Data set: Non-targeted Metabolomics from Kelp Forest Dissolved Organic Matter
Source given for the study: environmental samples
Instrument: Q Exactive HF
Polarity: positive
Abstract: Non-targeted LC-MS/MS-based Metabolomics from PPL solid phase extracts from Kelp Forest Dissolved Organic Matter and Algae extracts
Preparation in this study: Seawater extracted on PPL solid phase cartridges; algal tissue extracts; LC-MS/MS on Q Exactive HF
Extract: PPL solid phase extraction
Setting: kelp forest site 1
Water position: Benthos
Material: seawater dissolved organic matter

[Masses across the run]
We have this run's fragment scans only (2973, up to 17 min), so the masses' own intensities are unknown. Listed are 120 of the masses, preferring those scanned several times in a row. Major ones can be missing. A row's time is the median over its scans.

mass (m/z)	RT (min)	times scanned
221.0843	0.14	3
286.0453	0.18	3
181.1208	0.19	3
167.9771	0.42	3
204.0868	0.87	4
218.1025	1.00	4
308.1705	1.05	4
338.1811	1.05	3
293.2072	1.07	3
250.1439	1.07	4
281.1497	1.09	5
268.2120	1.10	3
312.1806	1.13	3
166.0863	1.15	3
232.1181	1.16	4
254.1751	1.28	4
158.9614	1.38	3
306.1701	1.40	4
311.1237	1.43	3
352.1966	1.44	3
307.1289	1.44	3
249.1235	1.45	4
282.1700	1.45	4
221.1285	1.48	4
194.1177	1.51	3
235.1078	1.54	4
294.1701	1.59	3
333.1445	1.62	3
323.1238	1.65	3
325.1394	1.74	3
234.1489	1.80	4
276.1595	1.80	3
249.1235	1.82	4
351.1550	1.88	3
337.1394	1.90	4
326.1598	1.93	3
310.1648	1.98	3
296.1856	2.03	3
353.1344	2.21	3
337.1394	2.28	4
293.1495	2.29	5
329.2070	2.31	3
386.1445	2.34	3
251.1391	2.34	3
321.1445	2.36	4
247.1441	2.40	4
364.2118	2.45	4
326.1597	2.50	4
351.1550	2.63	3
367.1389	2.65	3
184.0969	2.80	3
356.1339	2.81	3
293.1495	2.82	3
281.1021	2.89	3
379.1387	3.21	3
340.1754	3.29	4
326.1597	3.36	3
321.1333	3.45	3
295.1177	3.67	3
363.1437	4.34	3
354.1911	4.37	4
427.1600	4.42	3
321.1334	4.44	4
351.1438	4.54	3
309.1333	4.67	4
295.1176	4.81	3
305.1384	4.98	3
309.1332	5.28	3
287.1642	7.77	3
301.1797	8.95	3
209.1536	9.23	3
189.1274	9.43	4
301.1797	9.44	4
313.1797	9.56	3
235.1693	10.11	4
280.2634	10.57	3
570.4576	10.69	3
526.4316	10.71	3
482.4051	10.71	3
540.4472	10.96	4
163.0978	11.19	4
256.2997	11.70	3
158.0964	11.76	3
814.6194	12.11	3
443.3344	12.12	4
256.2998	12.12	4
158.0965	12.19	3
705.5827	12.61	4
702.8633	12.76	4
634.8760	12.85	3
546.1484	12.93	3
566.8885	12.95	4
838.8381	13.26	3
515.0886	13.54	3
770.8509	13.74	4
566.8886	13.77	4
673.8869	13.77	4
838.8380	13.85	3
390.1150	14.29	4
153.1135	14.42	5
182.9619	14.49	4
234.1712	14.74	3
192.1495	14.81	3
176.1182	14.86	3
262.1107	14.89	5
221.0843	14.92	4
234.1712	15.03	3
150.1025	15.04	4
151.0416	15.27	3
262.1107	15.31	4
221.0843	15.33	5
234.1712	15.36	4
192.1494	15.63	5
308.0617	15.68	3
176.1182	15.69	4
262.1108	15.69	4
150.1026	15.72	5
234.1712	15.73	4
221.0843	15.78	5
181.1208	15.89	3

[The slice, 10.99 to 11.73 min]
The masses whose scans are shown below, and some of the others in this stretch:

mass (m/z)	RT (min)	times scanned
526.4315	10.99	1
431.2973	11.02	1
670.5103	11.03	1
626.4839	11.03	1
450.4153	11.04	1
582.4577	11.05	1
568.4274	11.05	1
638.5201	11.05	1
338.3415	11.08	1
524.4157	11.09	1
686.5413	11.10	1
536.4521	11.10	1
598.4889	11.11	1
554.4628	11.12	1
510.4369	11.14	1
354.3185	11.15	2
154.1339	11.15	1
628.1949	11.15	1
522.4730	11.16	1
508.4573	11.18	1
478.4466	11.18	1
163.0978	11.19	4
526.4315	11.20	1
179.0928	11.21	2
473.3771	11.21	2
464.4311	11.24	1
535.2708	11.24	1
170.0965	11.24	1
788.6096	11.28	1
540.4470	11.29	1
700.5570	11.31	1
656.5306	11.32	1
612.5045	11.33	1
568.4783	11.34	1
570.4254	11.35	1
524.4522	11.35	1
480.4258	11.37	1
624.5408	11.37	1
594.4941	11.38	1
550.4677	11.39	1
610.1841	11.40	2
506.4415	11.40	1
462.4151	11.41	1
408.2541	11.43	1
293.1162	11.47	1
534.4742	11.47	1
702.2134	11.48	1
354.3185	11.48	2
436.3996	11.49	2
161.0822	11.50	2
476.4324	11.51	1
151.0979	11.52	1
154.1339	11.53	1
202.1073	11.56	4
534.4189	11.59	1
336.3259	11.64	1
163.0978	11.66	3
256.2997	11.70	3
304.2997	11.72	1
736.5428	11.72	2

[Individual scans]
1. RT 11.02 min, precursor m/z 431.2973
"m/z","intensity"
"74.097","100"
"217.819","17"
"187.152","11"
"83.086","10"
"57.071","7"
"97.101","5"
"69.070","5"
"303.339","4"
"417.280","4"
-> By mass alone: 97.101 C7H13+, 83.086 C6H11+, 74.097 C4H12N+. Formula: undetermined. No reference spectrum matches.

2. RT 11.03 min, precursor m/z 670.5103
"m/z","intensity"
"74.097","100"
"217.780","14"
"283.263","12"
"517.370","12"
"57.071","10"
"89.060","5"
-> Ion formula probably C34H72NO11+. A better scan would help confirm this. (p = 0.89).
Peak assignments:
- 283.263: C18H35O2+
- 89.060: C4H9O2+
- 57.071: C4H9+

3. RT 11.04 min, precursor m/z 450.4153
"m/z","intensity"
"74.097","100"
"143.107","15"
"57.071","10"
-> By mass alone: 143.107 C8H15O2+, 74.097 C4H12N+. Formula: undetermined. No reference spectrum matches.

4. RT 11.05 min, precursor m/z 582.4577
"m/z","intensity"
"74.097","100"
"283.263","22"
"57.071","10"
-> Formula candidates: C30H64NO9+, score 0.80. Assuming C30H64NO9+: peaks explained: 283.263 C18H35O2+, 57.071 C4H9+. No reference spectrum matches.

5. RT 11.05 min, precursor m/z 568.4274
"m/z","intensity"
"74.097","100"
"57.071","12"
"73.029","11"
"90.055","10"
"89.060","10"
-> By mass alone: 90.055 C3H8NO2+, 89.060 C4H9O2+, 74.097 C4H12N+, 73.029 C3H5O2+. Formula: undetermined. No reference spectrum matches.

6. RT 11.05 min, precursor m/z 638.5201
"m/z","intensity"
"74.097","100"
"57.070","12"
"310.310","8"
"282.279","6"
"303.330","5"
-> By mass alone: 74.097 C4H12N+, 57.070 C4H9+. Formula: undetermined. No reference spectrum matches.

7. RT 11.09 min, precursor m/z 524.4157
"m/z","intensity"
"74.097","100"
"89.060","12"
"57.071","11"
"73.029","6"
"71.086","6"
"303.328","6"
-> Formula candidates: C27H58NO8+, score 0.80. Assuming C27H58NO8+: fragment formulas: 73.029 C3H5O2+, 71.086 C5H11+, 57.071 C4H9+. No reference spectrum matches.

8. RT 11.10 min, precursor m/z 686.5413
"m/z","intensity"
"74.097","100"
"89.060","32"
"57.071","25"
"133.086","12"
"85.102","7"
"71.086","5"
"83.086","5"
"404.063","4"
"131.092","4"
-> Ion formula probably C35H76NO11+. (p = 0.57).
Peak assignments:
- 133.086: C6H13O3+
- 89.060: C4H9O2+
- 85.102: C6H13+
- 83.086: C6H11+
- 71.086: C5H11+
- 57.071: C4H9+

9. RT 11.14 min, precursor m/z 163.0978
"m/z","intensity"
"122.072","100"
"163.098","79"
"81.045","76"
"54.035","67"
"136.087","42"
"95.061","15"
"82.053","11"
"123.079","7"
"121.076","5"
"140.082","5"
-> Composition C8H11N4+; not identified further. (p = 1.00).
Peak assignments:
- 163.098: C8H11N4+ precursor
- 136.087: C7H10N3+ (HCN lost)
- 122.072: C6H8N3+ (C2H3N lost)
- 121.076: C7H9N2+ (CH2N2 lost)
- 95.061: C5H7N2+ (C3H4N2 lost)
- 81.045: C4H5N2+ (C4H6N2 lost)
- 54.035: C3H4N+ (C5H7N3 lost)

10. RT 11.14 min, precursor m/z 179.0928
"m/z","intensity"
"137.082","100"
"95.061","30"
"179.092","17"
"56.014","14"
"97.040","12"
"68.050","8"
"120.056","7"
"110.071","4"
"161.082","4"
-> Composition C8H11N4O+; not identified further. (p = 1.00).
Peak assignments:
- 179.092: C8H11N4O+ precursor
- 161.082: C8H9N4+ (H2O lost)
- 137.082: C6H9N4+ (C2H2O lost)
- 120.056: C6H6N3+ (C2H5NO lost)
- 110.071: C5H8N3+ (C3H3NO lost)
- 97.040: C4H5N2O+ (C4H6N2 lost)
- 95.061: C5H7N2+ (C3H4N2O lost)
- 68.050: C4H6N+ (C4H5N3O lost)
- 56.014: C2H2NO+ (C6H9N3 lost)

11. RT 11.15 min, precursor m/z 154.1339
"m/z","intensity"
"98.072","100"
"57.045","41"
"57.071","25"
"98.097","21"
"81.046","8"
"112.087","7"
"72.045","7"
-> Ion C8H16N3+, likely [M+H]+ of C8H15N3; structure open. (p = 0.95).
Peak assignments:
- 112.087: C5H10N3+ (C3H6 lost)
- 98.097: C6H12N+ (C2H4N2 lost)
- 98.072: C4H8N3+ (C4H8 lost)
- 81.046: C4H5N2+ (C4H11N lost)
- 57.071: C4H9+ (C4H7N3 lost)
- 57.045: C2H5N2+ (C6H11N lost)

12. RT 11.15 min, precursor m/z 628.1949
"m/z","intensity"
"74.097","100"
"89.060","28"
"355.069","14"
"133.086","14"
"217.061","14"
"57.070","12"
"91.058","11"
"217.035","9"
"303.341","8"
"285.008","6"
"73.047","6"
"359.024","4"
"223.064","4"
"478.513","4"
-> Likely siloxane background ion. (p = 0.95)

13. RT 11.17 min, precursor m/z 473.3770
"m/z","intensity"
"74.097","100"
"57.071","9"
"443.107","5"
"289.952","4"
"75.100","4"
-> By mass alone: 74.097 C4H12N+. Formula candidates: C26H53N2O3S+, score 0.19. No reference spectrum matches.

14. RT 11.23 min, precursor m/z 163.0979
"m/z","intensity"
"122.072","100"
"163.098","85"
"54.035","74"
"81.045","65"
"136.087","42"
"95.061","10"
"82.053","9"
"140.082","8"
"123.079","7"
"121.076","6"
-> Composition C8H11N4+; not identified further. (p = 1.00).
Peak assignments:
- 163.098: C8H11N4+ precursor
- 136.087: C7H10N3+ (HCN lost)
- 122.072: C6H8N3+ (C2H3N lost)
- 121.076: C7H9N2+ (CH2N2 lost)
- 95.061: C5H7N2+ (C3H4N2 lost)
- 81.045: C4H5N2+ (C4H6N2 lost)
- 54.035: C3H4N+ (C5H7N3 lost)

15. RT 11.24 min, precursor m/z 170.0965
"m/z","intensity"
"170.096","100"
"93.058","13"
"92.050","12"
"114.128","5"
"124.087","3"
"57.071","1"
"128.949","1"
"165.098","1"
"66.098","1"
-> Composition C12H12N+; not identified further. (p = 1.00). Likely class: Benzene and substituted derivatives.
Peak assignments:
- 170.096: C12H12N+ precursor
- 93.058: C6H7N+•
- 92.050: C6H6N+ (C6H6 lost)

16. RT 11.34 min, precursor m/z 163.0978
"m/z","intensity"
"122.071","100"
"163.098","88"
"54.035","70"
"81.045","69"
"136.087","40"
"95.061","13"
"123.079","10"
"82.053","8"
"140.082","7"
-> Composition C8H11N4+; not identified further. (p = 1.00).
Peak assignments:
- 163.098: C8H11N4+ precursor
- 136.087: C7H10N3+ (HCN lost)
- 122.071: C6H8N3+ (C2H3N lost)
- 95.061: C5H7N2+ (C3H4N2 lost)
- 81.045: C4H5N2+ (C4H6N2 lost)
- 54.035: C3H4N+ (C5H7N3 lost)

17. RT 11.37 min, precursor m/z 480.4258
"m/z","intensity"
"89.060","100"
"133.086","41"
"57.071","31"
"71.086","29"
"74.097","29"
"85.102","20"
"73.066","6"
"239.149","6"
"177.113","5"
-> Composition C26H58NO6+; not identified further. (p = 0.98). Likely class: Organooxygen compounds.
Peak assignments:
- 239.149: C10H23O6+
- 85.102: C6H13+
- 73.066: C4H9O+
- 71.086: C5H11+
- 57.071: C4H9+

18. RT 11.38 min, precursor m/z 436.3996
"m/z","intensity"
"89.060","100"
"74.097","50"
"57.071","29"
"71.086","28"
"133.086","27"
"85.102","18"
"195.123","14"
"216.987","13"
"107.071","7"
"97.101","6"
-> Composition C24H54NO5+; not identified further. (p = 0.99). Likely class: Organooxygen compounds.
Peak assignments:
- 195.123: C8H19O5+
- 107.071: C4H11O3+
- 97.101: C7H13+
- 85.102: C6H13+
- 71.086: C5H11+
- 57.071: C4H9+

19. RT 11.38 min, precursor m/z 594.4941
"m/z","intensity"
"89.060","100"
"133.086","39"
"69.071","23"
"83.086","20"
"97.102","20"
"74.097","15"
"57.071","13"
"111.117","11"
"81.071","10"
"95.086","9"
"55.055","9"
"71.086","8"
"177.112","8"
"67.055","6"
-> [M+NH4]+ of C32H64O8; a weak lead is CCCCCCCCC=CCCCCCCCCOCCOCCOCCOCCOCCOCCOCCO or something close to it. (p = 0.61). Likely class: Organooxygen compounds.
Peak assignments:
- 111.117: C8H15+
- 97.102: C7H13+
- 95.086: C7H11+
- 83.086: C6H11+
- 81.071: C6H9+
- 71.086: C5H11+
- 69.071: C5H9+
- 67.055: C5H7+
- 57.071: C4H9+
- 55.055: C4H7+

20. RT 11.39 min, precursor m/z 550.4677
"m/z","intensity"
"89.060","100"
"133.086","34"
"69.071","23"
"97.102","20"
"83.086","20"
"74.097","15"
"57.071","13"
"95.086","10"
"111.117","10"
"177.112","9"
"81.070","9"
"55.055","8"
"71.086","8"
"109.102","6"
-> [M+NH4]+ of C30H60O7; a weak lead is CCCCCCCCC=CCCCCCCCCOCCOCCOCCOCCOCCOCCO or something close to it. (p = 0.63). Likely class: Organooxygen compounds.
Peak assignments:
- 111.117: C8H15+
- 109.102: C8H13+
- 97.102: C7H13+
- 95.086: C7H11+
- 83.086: C6H11+
- 81.070: C6H9+
- 71.086: C5H11+
- 69.071: C5H9+
- 57.071: C4H9+
- 55.055: C4H7+

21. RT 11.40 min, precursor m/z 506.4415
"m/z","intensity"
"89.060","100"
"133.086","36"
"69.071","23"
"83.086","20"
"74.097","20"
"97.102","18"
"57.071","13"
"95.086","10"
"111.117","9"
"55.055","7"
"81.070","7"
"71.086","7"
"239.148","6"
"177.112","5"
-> [M+NH4]+ of C28H56O6; a weak lead is CCCCCCCCC=CCCCCCCCCOCCOCCOCCOCCOCCO or something close to it. (p = 0.60). Likely class: Organooxygen compounds.
Peak assignments:
- 111.117: C8H15+
- 97.102: C7H13+
- 95.086: C7H11+
- 83.086: C6H11+
- 81.070: C6H9+
- 71.086: C5H11+
- 69.071: C5H9+
- 57.071: C4H9+
- 55.055: C4H7+

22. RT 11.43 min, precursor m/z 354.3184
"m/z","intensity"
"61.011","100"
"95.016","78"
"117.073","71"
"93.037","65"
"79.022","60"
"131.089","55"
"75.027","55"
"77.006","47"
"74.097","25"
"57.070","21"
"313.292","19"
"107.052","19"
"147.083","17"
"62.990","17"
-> By mass alone: 74.097 C4H12N+, 57.070 C4H9+. Formula: undetermined. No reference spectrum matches.

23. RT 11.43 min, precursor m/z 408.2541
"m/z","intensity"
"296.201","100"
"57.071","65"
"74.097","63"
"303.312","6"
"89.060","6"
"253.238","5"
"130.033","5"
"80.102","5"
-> By mass alone: 89.060 C4H9O2+, 74.097 C4H12N+. Formula: undetermined. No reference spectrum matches.

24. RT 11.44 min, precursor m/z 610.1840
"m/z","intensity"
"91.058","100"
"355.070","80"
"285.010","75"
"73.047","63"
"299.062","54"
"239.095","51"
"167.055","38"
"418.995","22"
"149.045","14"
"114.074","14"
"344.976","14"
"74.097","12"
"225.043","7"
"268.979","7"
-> Likely siloxane background ion. (p = 0.95)

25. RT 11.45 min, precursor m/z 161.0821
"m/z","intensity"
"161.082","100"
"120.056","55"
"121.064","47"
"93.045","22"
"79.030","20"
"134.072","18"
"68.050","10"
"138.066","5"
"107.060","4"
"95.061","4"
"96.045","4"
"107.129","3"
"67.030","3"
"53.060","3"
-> Composition C8H9N4+; not identified further. (p = 1.00).
Peak assignments:
- 161.082: C8H9N4+ precursor
- 134.072: C7H8N3+ (HCN lost)
- 121.064: C6H7N3+•
- 120.056: C6H6N3+ (C2H3N lost)
- 107.060: C6H7N2+ (C2H2N2 lost)
- 95.061: C5H7N2+ (C3H2N2 lost)
- 93.045: C5H5N2+ (C3H4N2 lost)
- 79.030: C4H3N2+ (C4H6N2 lost)
- 68.050: C4H6N+ (C4H3N3 lost)
- 67.030: C3H3N2+ (C5H6N2 lost)

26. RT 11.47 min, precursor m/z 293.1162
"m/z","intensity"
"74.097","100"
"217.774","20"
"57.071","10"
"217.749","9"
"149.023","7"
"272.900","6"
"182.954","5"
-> By mass alone: 74.097 C4H12N+. Formula candidates: C14H18ClN4O+, score 0.16. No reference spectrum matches.

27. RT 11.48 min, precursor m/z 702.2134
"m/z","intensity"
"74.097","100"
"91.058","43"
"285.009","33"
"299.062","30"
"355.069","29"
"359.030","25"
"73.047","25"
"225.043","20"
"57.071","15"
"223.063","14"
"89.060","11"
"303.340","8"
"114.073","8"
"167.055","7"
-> Likely siloxane background ion. (p = 0.95)

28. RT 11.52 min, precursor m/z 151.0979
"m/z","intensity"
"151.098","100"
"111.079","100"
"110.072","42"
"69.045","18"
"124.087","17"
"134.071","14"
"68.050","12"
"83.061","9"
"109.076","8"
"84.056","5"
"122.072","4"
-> Composition C7H11N4+; not identified further. (p = 1.00).
Peak assignments:
- 151.098: C7H11N4+ precursor
- 134.071: C7H8N3+ (NH3 lost)
- 124.087: C6H10N3+ (HCN lost)
- 122.072: C6H8N3+ (CH3N lost)
- 110.072: C5H8N3+ (C2H3N lost)
- 109.076: C6H9N2+ (CH2N2 lost)
- 84.056: C3H6N3+ (C4H5N lost)
- 83.061: C4H7N2+ (C3H4N2 lost)
- 69.045: C3H5N2+ (C4H6N2 lost)
- 68.050: C4H6N+ (C3H5N3 lost)

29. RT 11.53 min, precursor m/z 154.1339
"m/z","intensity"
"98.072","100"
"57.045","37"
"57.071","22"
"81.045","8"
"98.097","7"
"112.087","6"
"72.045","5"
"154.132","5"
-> Ion C8H16N3+, likely [M+H]+ of C8H15N3; structure open. (p = 0.95).
Peak assignments:
- 112.087: C5H10N3+ (C3H6 lost)
- 98.097: C6H12N+ (C2H4N2 lost)
- 98.072: C4H8N3+ (C4H8 lost)
- 81.045: C4H5N2+ (C4H11N lost)
- 57.071: C4H9+ (C4H7N3 lost)
- 57.045: C2H5N2+ (C6H11N lost)

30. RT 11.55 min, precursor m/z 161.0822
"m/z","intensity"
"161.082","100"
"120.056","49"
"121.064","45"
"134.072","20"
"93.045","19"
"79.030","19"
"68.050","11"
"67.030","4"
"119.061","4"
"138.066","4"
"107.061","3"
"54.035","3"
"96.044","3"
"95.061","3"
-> Composition C8H9N4+; not identified further. (p = 1.00).
Peak assignments:
- 161.082: C8H9N4+ precursor
- 134.072: C7H8N3+ (HCN lost)
- 121.064: C6H7N3+•
- 120.056: C6H6N3+ (C2H3N lost)
- 119.061: C7H7N2+ (CH2N2 lost)
- 107.061: C6H7N2+ (C2H2N2 lost)
- 95.061: C5H7N2+ (C3H2N2 lost)
- 93.045: C5H5N2+ (C3H4N2 lost)
- 79.030: C4H3N2+ (C4H6N2 lost)
- 68.050: C4H6N+ (C4H3N3 lost)
- 67.030: C3H3N2+ (C5H6N2 lost)
- 54.035: C3H4N+ (C5H5N3 lost)

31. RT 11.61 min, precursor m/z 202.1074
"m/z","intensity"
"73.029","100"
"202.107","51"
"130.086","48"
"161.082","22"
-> Composition C9H16NO4+; not identified further. (p = 0.99). Likely class: Carboxylic acids and derivatives.
Peak assignments:
- 202.107: C9H16NO4+ precursor
- 161.082: C7H13O4+ (C2H3N lost)
- 130.086: C6H12NO2+ (C3H4O2 lost)
- 73.029: C3H5O2+ (C6H11NO2 lost)

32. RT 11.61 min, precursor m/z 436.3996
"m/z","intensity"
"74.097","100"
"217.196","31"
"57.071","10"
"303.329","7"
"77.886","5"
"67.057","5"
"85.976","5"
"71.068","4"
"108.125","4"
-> Composition C24H54NO5+; not identified further. Another ion of the same compound would help confirm this. (p = 0.92).
Peak assignments:
- 217.196: C16H25+
- 74.097: C4H12N+
- 57.071: C4H9+

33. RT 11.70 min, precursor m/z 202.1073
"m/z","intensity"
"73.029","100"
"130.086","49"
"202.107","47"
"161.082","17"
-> Composition C9H16NO4+; not identified further. (p = 0.99). Likely class: Carboxylic acids and derivatives.
Peak assignments:
- 202.107: C9H16NO4+ precursor
- 161.082: C7H13O4+ (C2H3N lost)
- 130.086: C6H12NO2+ (C3H4O2 lost)
- 73.029: C3H5O2+ (C6H11NO2 lost)

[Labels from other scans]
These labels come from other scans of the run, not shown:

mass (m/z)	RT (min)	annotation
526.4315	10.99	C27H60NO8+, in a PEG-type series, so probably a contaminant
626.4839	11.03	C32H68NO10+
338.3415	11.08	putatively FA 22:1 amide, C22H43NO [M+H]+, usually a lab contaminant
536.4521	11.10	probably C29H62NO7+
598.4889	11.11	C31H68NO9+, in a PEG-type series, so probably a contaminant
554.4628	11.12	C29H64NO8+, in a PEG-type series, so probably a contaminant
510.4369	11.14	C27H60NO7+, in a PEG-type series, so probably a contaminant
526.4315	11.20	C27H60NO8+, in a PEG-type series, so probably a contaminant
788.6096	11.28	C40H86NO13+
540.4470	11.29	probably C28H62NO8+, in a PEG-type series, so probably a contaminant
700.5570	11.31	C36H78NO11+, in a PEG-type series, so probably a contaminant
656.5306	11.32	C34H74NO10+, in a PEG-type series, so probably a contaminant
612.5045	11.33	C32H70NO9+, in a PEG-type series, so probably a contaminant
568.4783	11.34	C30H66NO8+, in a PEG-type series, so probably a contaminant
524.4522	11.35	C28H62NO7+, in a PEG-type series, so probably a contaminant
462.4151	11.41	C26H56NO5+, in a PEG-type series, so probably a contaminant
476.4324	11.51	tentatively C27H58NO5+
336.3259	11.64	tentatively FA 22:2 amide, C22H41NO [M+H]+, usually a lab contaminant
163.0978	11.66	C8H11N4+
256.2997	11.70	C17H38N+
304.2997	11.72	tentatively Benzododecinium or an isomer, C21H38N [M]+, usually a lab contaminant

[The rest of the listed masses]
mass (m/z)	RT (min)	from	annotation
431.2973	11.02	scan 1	no label
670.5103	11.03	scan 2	tentatively C34H72NO11+
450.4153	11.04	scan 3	no label
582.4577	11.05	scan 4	no label
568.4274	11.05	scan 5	no label
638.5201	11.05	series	likely a PEG-type polymer or detergent, in a series with steps of C2H4O
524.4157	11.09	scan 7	no label
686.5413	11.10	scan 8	tentatively C35H76NO11+
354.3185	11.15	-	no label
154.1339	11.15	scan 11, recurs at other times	probably C8H15N3 [M+H]+ (perhaps background, or a peak's tail)
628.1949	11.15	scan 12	probably a siloxane background ion
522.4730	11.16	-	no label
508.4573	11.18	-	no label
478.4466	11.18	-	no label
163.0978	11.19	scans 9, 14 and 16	C8H11N4+
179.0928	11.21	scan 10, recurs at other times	C8H11N4O+ (perhaps background, or a peak's tail)
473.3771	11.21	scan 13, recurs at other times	no label (perhaps background, or a peak's tail)
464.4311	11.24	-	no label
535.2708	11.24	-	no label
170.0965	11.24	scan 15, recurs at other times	C12H12N+ (perhaps background, or a peak's tail)
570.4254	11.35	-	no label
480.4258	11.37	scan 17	C26H58NO6+, in a PEG-type series, so probably a contaminant
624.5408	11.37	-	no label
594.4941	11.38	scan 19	tentatively CCCCCCCCC=CCCCCCCCCOCCOCCOCCOCCOCCOCCOCCO or an isomer, C32H64O8 [M+NH4]+, usually a lab contaminant
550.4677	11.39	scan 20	tentatively CCCCCCCCC=CCCCCCCCCOCCOCCOCCOCCOCCOCCO or an isomer, C30H60O7 [M+NH4]+, usually a lab contaminant
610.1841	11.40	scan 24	probably a siloxane background ion
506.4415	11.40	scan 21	tentatively CCCCCCCCC=CCCCCCCCCOCCOCCOCCOCCOCCO or an isomer, C28H56O6 [M+NH4]+, usually a lab contaminant
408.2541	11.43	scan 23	no label
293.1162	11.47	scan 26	no label
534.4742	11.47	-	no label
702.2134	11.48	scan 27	probably a siloxane background ion
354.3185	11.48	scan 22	no label
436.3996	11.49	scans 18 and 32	C24H54NO5+, in a PEG-type series, so probably a contaminant
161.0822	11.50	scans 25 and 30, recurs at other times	C8H9N4+ (perhaps background, or a peak's tail)
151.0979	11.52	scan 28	C7H11N4+
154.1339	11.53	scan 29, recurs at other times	probably C8H15N3 [M+H]+ (perhaps background, or a peak's tail)
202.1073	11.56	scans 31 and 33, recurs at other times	C9H16NO4+ (perhaps background, or a peak's tail)
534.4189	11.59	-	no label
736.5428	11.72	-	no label